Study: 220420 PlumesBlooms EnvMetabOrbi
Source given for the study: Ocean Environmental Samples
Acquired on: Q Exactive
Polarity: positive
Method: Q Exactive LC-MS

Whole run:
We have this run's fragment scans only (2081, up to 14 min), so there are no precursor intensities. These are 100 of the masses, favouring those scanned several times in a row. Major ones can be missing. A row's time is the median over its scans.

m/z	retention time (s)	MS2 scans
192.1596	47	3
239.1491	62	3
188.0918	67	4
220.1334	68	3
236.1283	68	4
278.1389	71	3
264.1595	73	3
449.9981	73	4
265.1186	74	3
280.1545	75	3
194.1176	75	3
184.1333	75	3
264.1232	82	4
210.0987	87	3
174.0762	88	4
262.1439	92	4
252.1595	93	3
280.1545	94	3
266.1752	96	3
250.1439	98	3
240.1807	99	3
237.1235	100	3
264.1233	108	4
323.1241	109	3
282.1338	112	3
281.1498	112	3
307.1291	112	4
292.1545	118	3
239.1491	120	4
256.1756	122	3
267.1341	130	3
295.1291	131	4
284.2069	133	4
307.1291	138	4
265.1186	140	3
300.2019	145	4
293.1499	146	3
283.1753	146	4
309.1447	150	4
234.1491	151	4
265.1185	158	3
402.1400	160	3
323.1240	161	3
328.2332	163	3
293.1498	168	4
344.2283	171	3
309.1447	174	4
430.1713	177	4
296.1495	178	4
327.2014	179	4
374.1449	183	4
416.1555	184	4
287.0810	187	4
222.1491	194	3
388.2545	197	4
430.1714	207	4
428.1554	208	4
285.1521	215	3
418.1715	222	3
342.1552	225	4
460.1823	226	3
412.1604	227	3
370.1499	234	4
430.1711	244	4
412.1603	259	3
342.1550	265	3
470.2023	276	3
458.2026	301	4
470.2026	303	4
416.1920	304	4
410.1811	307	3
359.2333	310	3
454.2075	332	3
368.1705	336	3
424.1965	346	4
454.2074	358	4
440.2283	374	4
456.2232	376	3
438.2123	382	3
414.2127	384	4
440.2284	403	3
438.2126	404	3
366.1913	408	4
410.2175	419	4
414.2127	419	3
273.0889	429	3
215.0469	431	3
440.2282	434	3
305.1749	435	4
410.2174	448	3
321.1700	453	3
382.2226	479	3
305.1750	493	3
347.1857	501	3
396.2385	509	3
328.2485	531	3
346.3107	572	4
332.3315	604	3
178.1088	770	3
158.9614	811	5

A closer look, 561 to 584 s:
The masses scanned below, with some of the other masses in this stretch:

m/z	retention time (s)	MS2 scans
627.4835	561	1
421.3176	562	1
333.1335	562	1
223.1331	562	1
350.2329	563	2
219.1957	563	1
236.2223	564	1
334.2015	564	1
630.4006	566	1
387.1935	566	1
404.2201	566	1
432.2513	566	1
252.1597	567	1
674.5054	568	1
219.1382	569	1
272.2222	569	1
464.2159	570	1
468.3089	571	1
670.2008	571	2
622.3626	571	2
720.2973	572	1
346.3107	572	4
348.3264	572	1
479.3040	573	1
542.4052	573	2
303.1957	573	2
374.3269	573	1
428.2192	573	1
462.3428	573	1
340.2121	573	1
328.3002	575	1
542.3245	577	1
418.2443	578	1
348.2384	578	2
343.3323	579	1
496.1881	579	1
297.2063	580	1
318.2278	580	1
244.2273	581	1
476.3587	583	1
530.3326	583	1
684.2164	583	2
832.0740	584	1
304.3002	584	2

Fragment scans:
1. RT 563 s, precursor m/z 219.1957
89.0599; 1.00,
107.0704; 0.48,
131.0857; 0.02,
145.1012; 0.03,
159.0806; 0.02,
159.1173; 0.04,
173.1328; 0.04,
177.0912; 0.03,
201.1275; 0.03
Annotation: Likely formula C12H26O3 ([M+H]+, ion C12H27O3+).
Assigned peaks: 107.0704 C4H11O3+

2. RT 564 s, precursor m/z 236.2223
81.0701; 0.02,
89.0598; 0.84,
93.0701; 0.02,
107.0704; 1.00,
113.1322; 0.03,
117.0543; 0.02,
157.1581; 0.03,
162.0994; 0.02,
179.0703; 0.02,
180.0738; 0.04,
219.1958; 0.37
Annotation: Elutes with scan 1, and the two masses fit one molecule, C12H26O3, as [M+H]+ there and [M+NH4]+ here. The ion is then C12H30NO3+.
Structure candidates for C12H26O3 [M+NH4]+, most likely first: 2-(2-octoxyethoxy)ethanol, CCCCCCCCOCCOCCO (42%); 1-methoxy-3-octoxypropan-2-ol, CCCCCCCCOCC(O)COC (4%); something else (54%)
Assigned peaks: 107.0704 C4H11O3+; 219.1958 C12H27O3+ (loss of NH3)

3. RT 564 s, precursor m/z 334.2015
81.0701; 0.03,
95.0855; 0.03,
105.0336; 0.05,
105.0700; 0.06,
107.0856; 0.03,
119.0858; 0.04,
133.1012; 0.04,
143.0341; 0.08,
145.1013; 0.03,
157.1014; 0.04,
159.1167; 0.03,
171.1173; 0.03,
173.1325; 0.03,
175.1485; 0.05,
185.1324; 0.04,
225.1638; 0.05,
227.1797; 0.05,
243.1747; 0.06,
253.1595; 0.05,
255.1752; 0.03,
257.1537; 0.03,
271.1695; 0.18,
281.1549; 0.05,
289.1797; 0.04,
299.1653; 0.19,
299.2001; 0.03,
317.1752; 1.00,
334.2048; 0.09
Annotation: Likely formula C19H24O4 ([M+NH4]+, ion C19H28NO4+).
Assigned peaks: 105.0336 C7H5O+; 105.0700 C8H9+; 143.0341 C6H7O4+; 175.1485 C13H19+; 185.1324 C14H17+; 225.1638 C17H21+; 227.1797 C17H23+; 243.1747 C17H23O+ (loss of C2H5NO3); 253.1595 C18H21O+; 271.1695 C18H23O2+ (loss of CH5NO2); 281.1549 C19H21O2+ (loss of 2 H2O + NH3); 299.1653 C19H23O3+ (loss of H2O + NH3); 317.1752 C19H25O4+ (loss of NH3); 334.2048 C19H28NO4+ precursor

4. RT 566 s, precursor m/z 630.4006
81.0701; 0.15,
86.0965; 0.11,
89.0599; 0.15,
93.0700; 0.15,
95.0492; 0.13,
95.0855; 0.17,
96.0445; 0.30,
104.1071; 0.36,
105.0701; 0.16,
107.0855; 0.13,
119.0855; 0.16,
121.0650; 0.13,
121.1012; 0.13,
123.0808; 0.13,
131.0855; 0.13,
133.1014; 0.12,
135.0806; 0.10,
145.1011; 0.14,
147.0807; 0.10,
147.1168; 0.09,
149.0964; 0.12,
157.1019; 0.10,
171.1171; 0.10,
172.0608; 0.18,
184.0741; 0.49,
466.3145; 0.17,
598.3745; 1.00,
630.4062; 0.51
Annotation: Mass differences fit CH4O to 598.3745. Small ions: 172.0608 C7H10NO4+, 171.1171 C13H15+, 157.1019 C12H13+, 149.0964 C10H13O+, 147.1168 C11H15+, 145.1011 C11H13+, 135.0806 C9H11O+, 133.1014 C10H13+, 131.0855 C10H11+, 123.0808 C8H11O+, 121.1012 C9H13+, 121.0650 C8H9O+, 119.0855 C9H11+, 107.0855 C8H11+, 105.0701 C8H9+, 104.1071 C5H14NO+, 96.0445 C5H6NO+, 95.0855 C7H11+, 95.0492 C6H7O+, 93.0700 C7H9+, 89.0599 C4H9O2+, 86.0965 C5H12N+, 81.0701 C6H9+. No confident formula. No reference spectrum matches.

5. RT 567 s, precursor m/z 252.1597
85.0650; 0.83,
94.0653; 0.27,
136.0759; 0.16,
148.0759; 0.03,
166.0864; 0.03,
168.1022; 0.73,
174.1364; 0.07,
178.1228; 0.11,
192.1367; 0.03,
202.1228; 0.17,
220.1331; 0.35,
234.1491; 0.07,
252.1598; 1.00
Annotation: Likely formula C14H21NO3 ([M+H]+, ion C14H22NO3+).
Assigned peaks: 85.0650 C5H9O+; 94.0653 C6H8N+; 136.0759 C8H10NO+; 168.1022 C9H14NO2+ (loss of C5H8O); 178.1228 C11H16NO+ (loss of C3H6O2); 202.1228 C13H16NO+; 220.1331 C13H18NO2+ (loss of CH4O); 234.1491 C14H20NO2+ (loss of H2O); 252.1598 C14H22NO3+ precursor

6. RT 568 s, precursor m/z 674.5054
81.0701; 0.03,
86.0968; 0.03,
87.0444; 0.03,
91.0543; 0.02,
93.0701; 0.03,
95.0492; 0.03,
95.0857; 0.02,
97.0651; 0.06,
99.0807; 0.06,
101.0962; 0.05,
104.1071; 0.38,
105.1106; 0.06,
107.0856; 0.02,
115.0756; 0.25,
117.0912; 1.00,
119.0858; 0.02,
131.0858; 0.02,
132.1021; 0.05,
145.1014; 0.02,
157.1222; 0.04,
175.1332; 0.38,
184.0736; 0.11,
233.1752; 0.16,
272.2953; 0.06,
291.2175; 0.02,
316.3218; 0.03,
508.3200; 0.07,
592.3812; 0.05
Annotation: Ion formula C33H72NO12+; adduct and structure open. Class: Organooxygen compounds.
Assigned peaks: 97.0651 C6H9O+; 99.0807 C6H11O+; 101.0962 C6H13O+; 115.0756 C6H11O2+; 117.0912 C6H13O2+; 175.1332 C9H19O3+; 233.1752 C12H25O4+; 272.2953 C17H38NO+

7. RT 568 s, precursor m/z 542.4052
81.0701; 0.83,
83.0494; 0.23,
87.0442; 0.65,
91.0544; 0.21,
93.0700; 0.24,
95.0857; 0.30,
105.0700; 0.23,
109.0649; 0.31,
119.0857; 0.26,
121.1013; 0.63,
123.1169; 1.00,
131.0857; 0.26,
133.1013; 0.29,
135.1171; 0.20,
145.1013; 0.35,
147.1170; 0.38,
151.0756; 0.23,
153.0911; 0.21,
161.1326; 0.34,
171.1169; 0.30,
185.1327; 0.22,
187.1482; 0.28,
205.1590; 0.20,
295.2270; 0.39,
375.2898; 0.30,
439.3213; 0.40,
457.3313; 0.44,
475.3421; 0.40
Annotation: Likely formula C30H52O7 ([M+NH4]+, ion C30H56NO7+).
Structure candidates for C30H52O7 [M+NH4]+, most likely first: Cubensic acid, CCC(C)CC(C=C(C)C(O)C(C)C=CC(O)C(C)C=CC(O)C(C)C=C(C)C(O)C(C)C(=O)O)CO (13%); something else (87%)
Assigned peaks: 81.0701 C6H9+; 83.0494 C5H7O+; 87.0442 C4H7O2+; 91.0544 C7H7+; 93.0700 C7H9+; 95.0857 C7H11+; 105.0700 C8H9+; 109.0649 C7H9O+; 119.0857 C9H11+; 121.1013 C9H13+; 123.1169 C9H15+; 131.0857 C10H11+; 133.1013 C10H13+; 135.1171 C10H15+; 145.1013 C11H13+; 147.1170 C11H15+; 151.0756 C9H11O2+; 153.0911 C9H13O2+; 161.1326 C12H17+; 171.1169 C13H15+; 185.1327 C14H17+; 187.1482 C14H19+; 205.1590 C14H21O+; 295.2270 C18H31O3+; 439.3213 C29H43O3+; 457.3313 C29H45O4+; 475.3421 C29H47O5+

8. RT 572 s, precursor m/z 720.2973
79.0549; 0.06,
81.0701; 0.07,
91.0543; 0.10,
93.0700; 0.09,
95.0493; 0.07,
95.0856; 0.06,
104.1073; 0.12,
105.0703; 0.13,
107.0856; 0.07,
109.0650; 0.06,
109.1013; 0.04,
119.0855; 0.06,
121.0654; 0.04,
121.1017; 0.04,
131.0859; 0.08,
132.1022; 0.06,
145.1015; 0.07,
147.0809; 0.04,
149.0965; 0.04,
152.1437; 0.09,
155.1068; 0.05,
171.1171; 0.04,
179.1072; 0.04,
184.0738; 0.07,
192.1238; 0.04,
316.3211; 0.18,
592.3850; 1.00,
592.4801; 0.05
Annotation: Small ions: 152.1437 C10H18N+, 145.1015 C11H13+, 132.1022 C6H14NO2+, 131.0859 C10H11+, 119.0855 C9H11+, 109.0650 C7H9O+, 107.0856 C8H11+, 105.0703 C8H9+, 104.1073 C5H14NO+, 95.0856 C7H11+, 95.0493 C6H7O+, 93.0700 C7H9+, 91.0543 C7H7+, 81.0701 C6H9+. No confident formula. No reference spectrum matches.

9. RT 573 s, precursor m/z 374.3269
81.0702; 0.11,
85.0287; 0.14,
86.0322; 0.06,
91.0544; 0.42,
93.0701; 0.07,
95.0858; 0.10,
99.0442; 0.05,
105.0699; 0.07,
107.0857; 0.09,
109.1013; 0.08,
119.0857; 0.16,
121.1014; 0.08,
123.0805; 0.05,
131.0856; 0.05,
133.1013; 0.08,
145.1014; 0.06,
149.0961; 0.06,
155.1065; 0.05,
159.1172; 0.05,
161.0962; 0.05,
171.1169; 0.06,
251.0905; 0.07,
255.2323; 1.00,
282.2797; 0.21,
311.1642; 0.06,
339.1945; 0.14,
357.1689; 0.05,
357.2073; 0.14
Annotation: Tentative composition C21H44NO4+. This scan alone may not settle the call.
Structure candidates for C21H44NO4 [M]+, most likely first: bis(2-hydroxyethyl)-methyl-(2-tetradecanoyloxyethyl)azanium, CCCCCCCCCCCCCC(=O)OCC[N+](C)(CCO)CCO (10%); something else (90%)
Assigned peaks: 81.0702 C6H9+; 85.0287 C4H5O2+; 91.0544 C7H7+; 93.0701 C7H9+; 95.0858 C7H11+; 99.0442 C5H7O2+; 105.0699 C8H9+; 107.0857 C8H11+; 109.1013 C8H13+; 119.0857 C9H11+; 121.1014 C9H13+; 123.0805 C8H11O+; 131.0856 C10H11+; 133.1013 C10H13+; 145.1014 C11H13+; 149.0961 C10H13O+; 155.1065 C9H15O2+; 159.1172 C12H15+; 161.0962 C11H13O+; 171.1169 C13H15+; 255.2323 C16H31O2+; 282.2797 C18H36NO+ (loss of C3H8O3)

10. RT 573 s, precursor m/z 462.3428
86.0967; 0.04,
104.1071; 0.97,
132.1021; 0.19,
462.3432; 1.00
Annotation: Ion formula C24H48NO7+; adduct and structure open.
Assigned peaks: 104.1071 C5H14NO+; 132.1021 C6H14NO2+; 462.3432 C24H48NO7+ precursor

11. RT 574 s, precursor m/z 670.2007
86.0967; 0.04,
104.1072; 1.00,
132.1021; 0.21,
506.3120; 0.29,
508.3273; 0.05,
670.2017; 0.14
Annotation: Small ions: 132.1021 C6H14NO2+, 104.1072 C5H14NO+. No confident formula. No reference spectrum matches.

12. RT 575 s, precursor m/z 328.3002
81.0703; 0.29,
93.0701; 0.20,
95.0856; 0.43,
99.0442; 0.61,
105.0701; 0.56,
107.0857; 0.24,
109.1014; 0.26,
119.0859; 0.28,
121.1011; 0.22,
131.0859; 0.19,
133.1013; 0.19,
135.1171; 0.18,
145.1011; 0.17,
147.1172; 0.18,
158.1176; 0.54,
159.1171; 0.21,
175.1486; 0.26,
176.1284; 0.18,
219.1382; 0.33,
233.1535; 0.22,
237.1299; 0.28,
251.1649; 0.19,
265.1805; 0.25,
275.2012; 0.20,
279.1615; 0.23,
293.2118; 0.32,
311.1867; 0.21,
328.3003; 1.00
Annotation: Ion formula C23H38N+; adduct and structure open. This scan alone may not settle the call.

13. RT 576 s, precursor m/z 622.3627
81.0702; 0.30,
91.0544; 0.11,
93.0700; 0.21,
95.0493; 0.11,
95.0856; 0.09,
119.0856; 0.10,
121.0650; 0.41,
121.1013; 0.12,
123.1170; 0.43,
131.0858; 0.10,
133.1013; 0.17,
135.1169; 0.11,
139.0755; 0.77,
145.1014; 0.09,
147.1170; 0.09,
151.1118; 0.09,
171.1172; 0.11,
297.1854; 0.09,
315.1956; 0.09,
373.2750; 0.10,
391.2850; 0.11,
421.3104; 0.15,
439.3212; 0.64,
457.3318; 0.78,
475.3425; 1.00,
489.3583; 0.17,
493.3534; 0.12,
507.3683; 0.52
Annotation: Tentative composition C30H56NO10S+.
Assigned peaks: 81.0702 C6H9+; 91.0544 C7H7+; 93.0700 C7H9+; 95.0493 C6H7O+; 95.0856 C7H11+; 119.0856 C9H11+; 121.0650 C8H9O+; 121.1013 C9H13+; 123.1170 C9H15+; 131.0858 C10H11+; 133.1013 C10H13+; 135.1169 C10H15+; 139.0755 C8H11O2+; 145.1014 C11H13+; 147.1170 C11H15+; 151.1118 C10H15O+; 171.1172 C13H15+; 297.1854 C20H25O2+; 315.1956 C20H27O3+; 391.2850 C24H39O4+; 421.3104 C29H41O2+; 439.3212 C29H43O3+; 457.3318 C29H45O4+; 475.3425 C29H47O5+; 493.3534 C29H49O6+

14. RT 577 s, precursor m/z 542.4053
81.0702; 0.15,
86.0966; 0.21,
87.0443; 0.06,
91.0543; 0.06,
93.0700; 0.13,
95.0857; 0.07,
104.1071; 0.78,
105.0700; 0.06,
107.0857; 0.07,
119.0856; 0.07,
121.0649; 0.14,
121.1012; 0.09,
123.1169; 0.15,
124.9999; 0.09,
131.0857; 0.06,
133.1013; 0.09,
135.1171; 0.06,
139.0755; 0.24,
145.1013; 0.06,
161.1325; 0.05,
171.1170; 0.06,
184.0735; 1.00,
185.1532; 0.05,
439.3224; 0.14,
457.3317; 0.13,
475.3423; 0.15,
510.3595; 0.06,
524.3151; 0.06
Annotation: Small ions: 171.1170 C13H15+, 161.1325 C12H17+, 145.1013 C11H13+, 139.0755 C8H11O2+, 135.1171 C10H15+, 133.1013 C10H13+, 131.0857 C10H11+, 123.1169 C9H15+, 121.1012 C9H13+, 121.0649 C8H9O+, 119.0856 C9H11+, 107.0857 C8H11+, 105.0700 C8H9+, 104.1071 C5H14NO+, 95.0857 C7H11+, 93.0700 C7H9+, 91.0543 C7H7+, 87.0443 C4H7O2+, 86.0966 C5H12N+, 81.0702 C6H9+. No confident formula. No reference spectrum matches.

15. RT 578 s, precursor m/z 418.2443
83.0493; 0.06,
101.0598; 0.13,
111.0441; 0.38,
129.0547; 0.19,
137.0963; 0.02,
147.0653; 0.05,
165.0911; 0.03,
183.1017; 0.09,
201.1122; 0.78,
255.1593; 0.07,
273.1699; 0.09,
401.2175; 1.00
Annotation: Ion formula C20H36NO8+; adduct and structure open. Class: Carboxylic acids and derivatives.
Assigned peaks: 83.0493 C5H7O+; 101.0598 C5H9O2+; 111.0441 C6H7O2+; 129.0547 C6H9O3+; 147.0653 C6H11O4+; 183.1017 C10H15O3+; 201.1122 C10H17O4+; 255.1593 C14H23O4+; 273.1699 C14H25O5+; 401.2175 C20H33O8+ (loss of NH3)

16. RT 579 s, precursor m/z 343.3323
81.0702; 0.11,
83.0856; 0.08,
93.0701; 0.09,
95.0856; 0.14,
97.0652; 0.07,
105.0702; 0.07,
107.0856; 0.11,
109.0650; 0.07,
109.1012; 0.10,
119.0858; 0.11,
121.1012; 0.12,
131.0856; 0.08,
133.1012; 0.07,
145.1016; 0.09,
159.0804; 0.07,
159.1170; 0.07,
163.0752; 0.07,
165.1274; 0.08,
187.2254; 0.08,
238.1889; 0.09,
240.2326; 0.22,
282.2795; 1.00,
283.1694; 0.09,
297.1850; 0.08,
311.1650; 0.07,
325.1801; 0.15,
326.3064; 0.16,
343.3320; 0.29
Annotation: Tentative composition C20H43N2O2+.
Assigned peaks: 81.0702 C6H9+; 83.0856 C6H11+; 93.0701 C7H9+; 95.0856 C7H11+; 97.0652 C6H9O+; 105.0702 C8H9+; 107.0856 C8H11+; 109.0650 C7H9O+; 109.1012 C8H13+; 119.0858 C9H11+; 121.1012 C9H13+; 131.0856 C10H11+; 133.1012 C10H13+; 145.1016 C11H13+; 159.1170 C12H15+; 165.1274 C11H17O+; 240.2326 C15H30NO+; 282.2795 C18H36NO+ (loss of C2H7NO); 326.3064 C20H40NO2+ (loss of NH3); 343.3320 C20H43N2O2+ precursor

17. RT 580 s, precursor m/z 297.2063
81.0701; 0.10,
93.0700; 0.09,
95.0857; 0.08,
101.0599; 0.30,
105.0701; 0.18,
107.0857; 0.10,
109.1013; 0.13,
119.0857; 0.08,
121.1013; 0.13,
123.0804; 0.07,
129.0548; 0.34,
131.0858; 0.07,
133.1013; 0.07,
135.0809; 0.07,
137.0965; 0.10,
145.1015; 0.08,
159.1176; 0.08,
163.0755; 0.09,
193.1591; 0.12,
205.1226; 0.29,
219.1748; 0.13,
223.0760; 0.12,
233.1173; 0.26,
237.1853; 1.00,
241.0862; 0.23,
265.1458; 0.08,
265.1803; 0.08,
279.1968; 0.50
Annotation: Tentative composition C17H29O4+.
Assigned peaks: 81.0701 C6H9+; 93.0700 C7H9+; 95.0857 C7H11+; 101.0599 C5H9O2+; 105.0701 C8H9+; 107.0857 C8H11+; 109.1013 C8H13+; 119.0857 C9H11+; 121.1013 C9H13+; 123.0804 C8H11O+; 129.0548 C6H9O3+; 131.0858 C10H11+; 133.1013 C10H13+; 135.0809 C9H11O+; 137.0965 C9H13O+; 145.1015 C11H13+; 159.1176 C12H15+; 163.0755 C10H11O2+; 193.1591 C13H21O+; 219.1748 C15H23O+ (loss of C2H6O3); 237.1853 C15H25O2+ (loss of C2H4O2); 265.1803 C16H25O3+ (loss of CH4O); 279.1968 C17H27O3+ (loss of H2O)

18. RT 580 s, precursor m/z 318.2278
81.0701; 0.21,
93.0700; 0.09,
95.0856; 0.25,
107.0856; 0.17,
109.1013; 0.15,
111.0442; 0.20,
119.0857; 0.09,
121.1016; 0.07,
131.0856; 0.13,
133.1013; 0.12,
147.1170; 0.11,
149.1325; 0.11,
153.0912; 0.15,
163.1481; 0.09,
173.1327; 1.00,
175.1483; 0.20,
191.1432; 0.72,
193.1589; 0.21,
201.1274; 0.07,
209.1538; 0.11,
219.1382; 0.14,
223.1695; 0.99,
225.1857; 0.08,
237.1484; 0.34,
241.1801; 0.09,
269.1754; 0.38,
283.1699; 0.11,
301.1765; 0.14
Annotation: Likely formula C16H28O5 ([M+NH4]+, ion C16H32NO5+).
Assigned peaks: 81.0701 C6H9+; 93.0700 C7H9+; 95.0856 C7H11+; 107.0856 C8H11+; 109.1013 C8H13+; 111.0442 C6H7O2+; 119.0857 C9H11+; 121.1016 C9H13+; 131.0856 C10H11+; 133.1013 C10H13+; 147.1170 C11H15+; 149.1325 C11H17+; 153.0912 C9H13O2+; 163.1481 C12H19+; 173.1327 C13H17+; 175.1483 C13H19+; 191.1432 C13H19O+; 193.1589 C13H21O+; 201.1274 C14H17O+; 209.1538 C13H21O2+; 219.1382 C14H19O2+; 223.1695 C14H23O2+; 225.1857 C14H25O2+ (loss of C2H7NO3); 237.1484 C14H21O3+; 241.1801 C14H25O3+ (loss of C2H7NO2); 269.1754 C15H25O4+

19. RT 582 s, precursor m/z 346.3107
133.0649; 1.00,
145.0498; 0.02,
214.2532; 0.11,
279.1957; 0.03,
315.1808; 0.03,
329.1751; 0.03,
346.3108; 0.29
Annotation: Ion formula C23H40NO+; adduct and structure open.
Assigned peaks: 133.0649 C9H9O+; 214.2532 C14H32N+; 346.3108 C23H40NO+ precursor

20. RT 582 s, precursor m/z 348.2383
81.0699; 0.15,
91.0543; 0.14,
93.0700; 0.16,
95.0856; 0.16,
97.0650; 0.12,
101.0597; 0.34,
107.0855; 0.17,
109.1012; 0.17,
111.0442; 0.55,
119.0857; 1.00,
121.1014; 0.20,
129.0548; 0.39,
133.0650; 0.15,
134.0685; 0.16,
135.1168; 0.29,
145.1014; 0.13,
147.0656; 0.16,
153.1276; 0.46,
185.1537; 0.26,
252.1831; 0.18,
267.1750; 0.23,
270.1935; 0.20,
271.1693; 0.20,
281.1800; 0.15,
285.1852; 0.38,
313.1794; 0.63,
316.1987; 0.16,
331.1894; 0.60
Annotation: Likely formula C17H30O6 ([M+NH4]+, ion C17H34NO6+).
Assigned peaks: 81.0699 C6H9+; 91.0543 C7H7+; 93.0700 C7H9+; 95.0856 C7H11+; 97.0650 C6H9O+; 101.0597 C5H9O2+; 107.0855 C8H11+; 109.1012 C8H13+; 111.0442 C6H7O2+; 119.0857 C9H11+; 121.1014 C9H13+; 129.0548 C6H9O3+; 133.0650 C9H9O+; 135.1168 C10H15+; 145.1014 C11H13+; 147.0656 C6H11O4+; 153.1276 C10H17O+; 185.1537 C11H21O2+

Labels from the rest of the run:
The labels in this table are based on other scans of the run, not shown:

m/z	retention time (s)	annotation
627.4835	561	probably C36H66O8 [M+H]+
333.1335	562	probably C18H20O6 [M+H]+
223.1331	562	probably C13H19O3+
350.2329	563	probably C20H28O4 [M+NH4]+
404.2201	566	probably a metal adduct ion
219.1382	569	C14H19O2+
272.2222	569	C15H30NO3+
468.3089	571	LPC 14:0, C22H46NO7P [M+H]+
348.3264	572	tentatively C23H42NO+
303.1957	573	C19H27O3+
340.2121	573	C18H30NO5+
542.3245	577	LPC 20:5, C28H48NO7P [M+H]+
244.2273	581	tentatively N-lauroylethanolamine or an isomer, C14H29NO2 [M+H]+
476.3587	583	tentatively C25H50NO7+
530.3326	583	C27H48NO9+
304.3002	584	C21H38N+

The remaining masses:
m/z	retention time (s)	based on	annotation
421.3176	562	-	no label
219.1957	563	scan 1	probably C12H26O3 [M+H]+
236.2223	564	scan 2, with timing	probably [M+NH4]+ of the molecule that gives 219.1957 (C12H26O3)
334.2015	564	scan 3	probably C19H24O4 [M+NH4]+
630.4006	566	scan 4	no label
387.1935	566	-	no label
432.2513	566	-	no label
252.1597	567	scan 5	probably C14H21NO3 [M+H]+
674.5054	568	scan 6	C33H72NO12+
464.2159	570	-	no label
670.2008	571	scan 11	no label
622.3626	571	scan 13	tentatively C30H56NO10S+
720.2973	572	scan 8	no label
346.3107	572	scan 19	C23H40NO+
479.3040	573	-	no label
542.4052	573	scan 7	probably C30H52O7 [M+NH4]+
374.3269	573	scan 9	tentatively C21H44NO4+
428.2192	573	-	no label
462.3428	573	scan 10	C24H48NO7+
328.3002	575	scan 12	probably C23H38N+
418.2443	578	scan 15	C20H36NO8+
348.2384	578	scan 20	probably C17H30O6 [M+NH4]+
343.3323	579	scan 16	tentatively C20H43N2O2+
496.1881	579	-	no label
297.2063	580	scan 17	tentatively C17H29O4+
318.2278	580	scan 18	probably C16H28O5 [M+NH4]+
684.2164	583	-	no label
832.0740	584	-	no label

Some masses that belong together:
- At 563 s, 2 masses probably come from one molecule, C12H26O3: 219.1957 [M+H]+ and 236.2223 [M+NH4]+.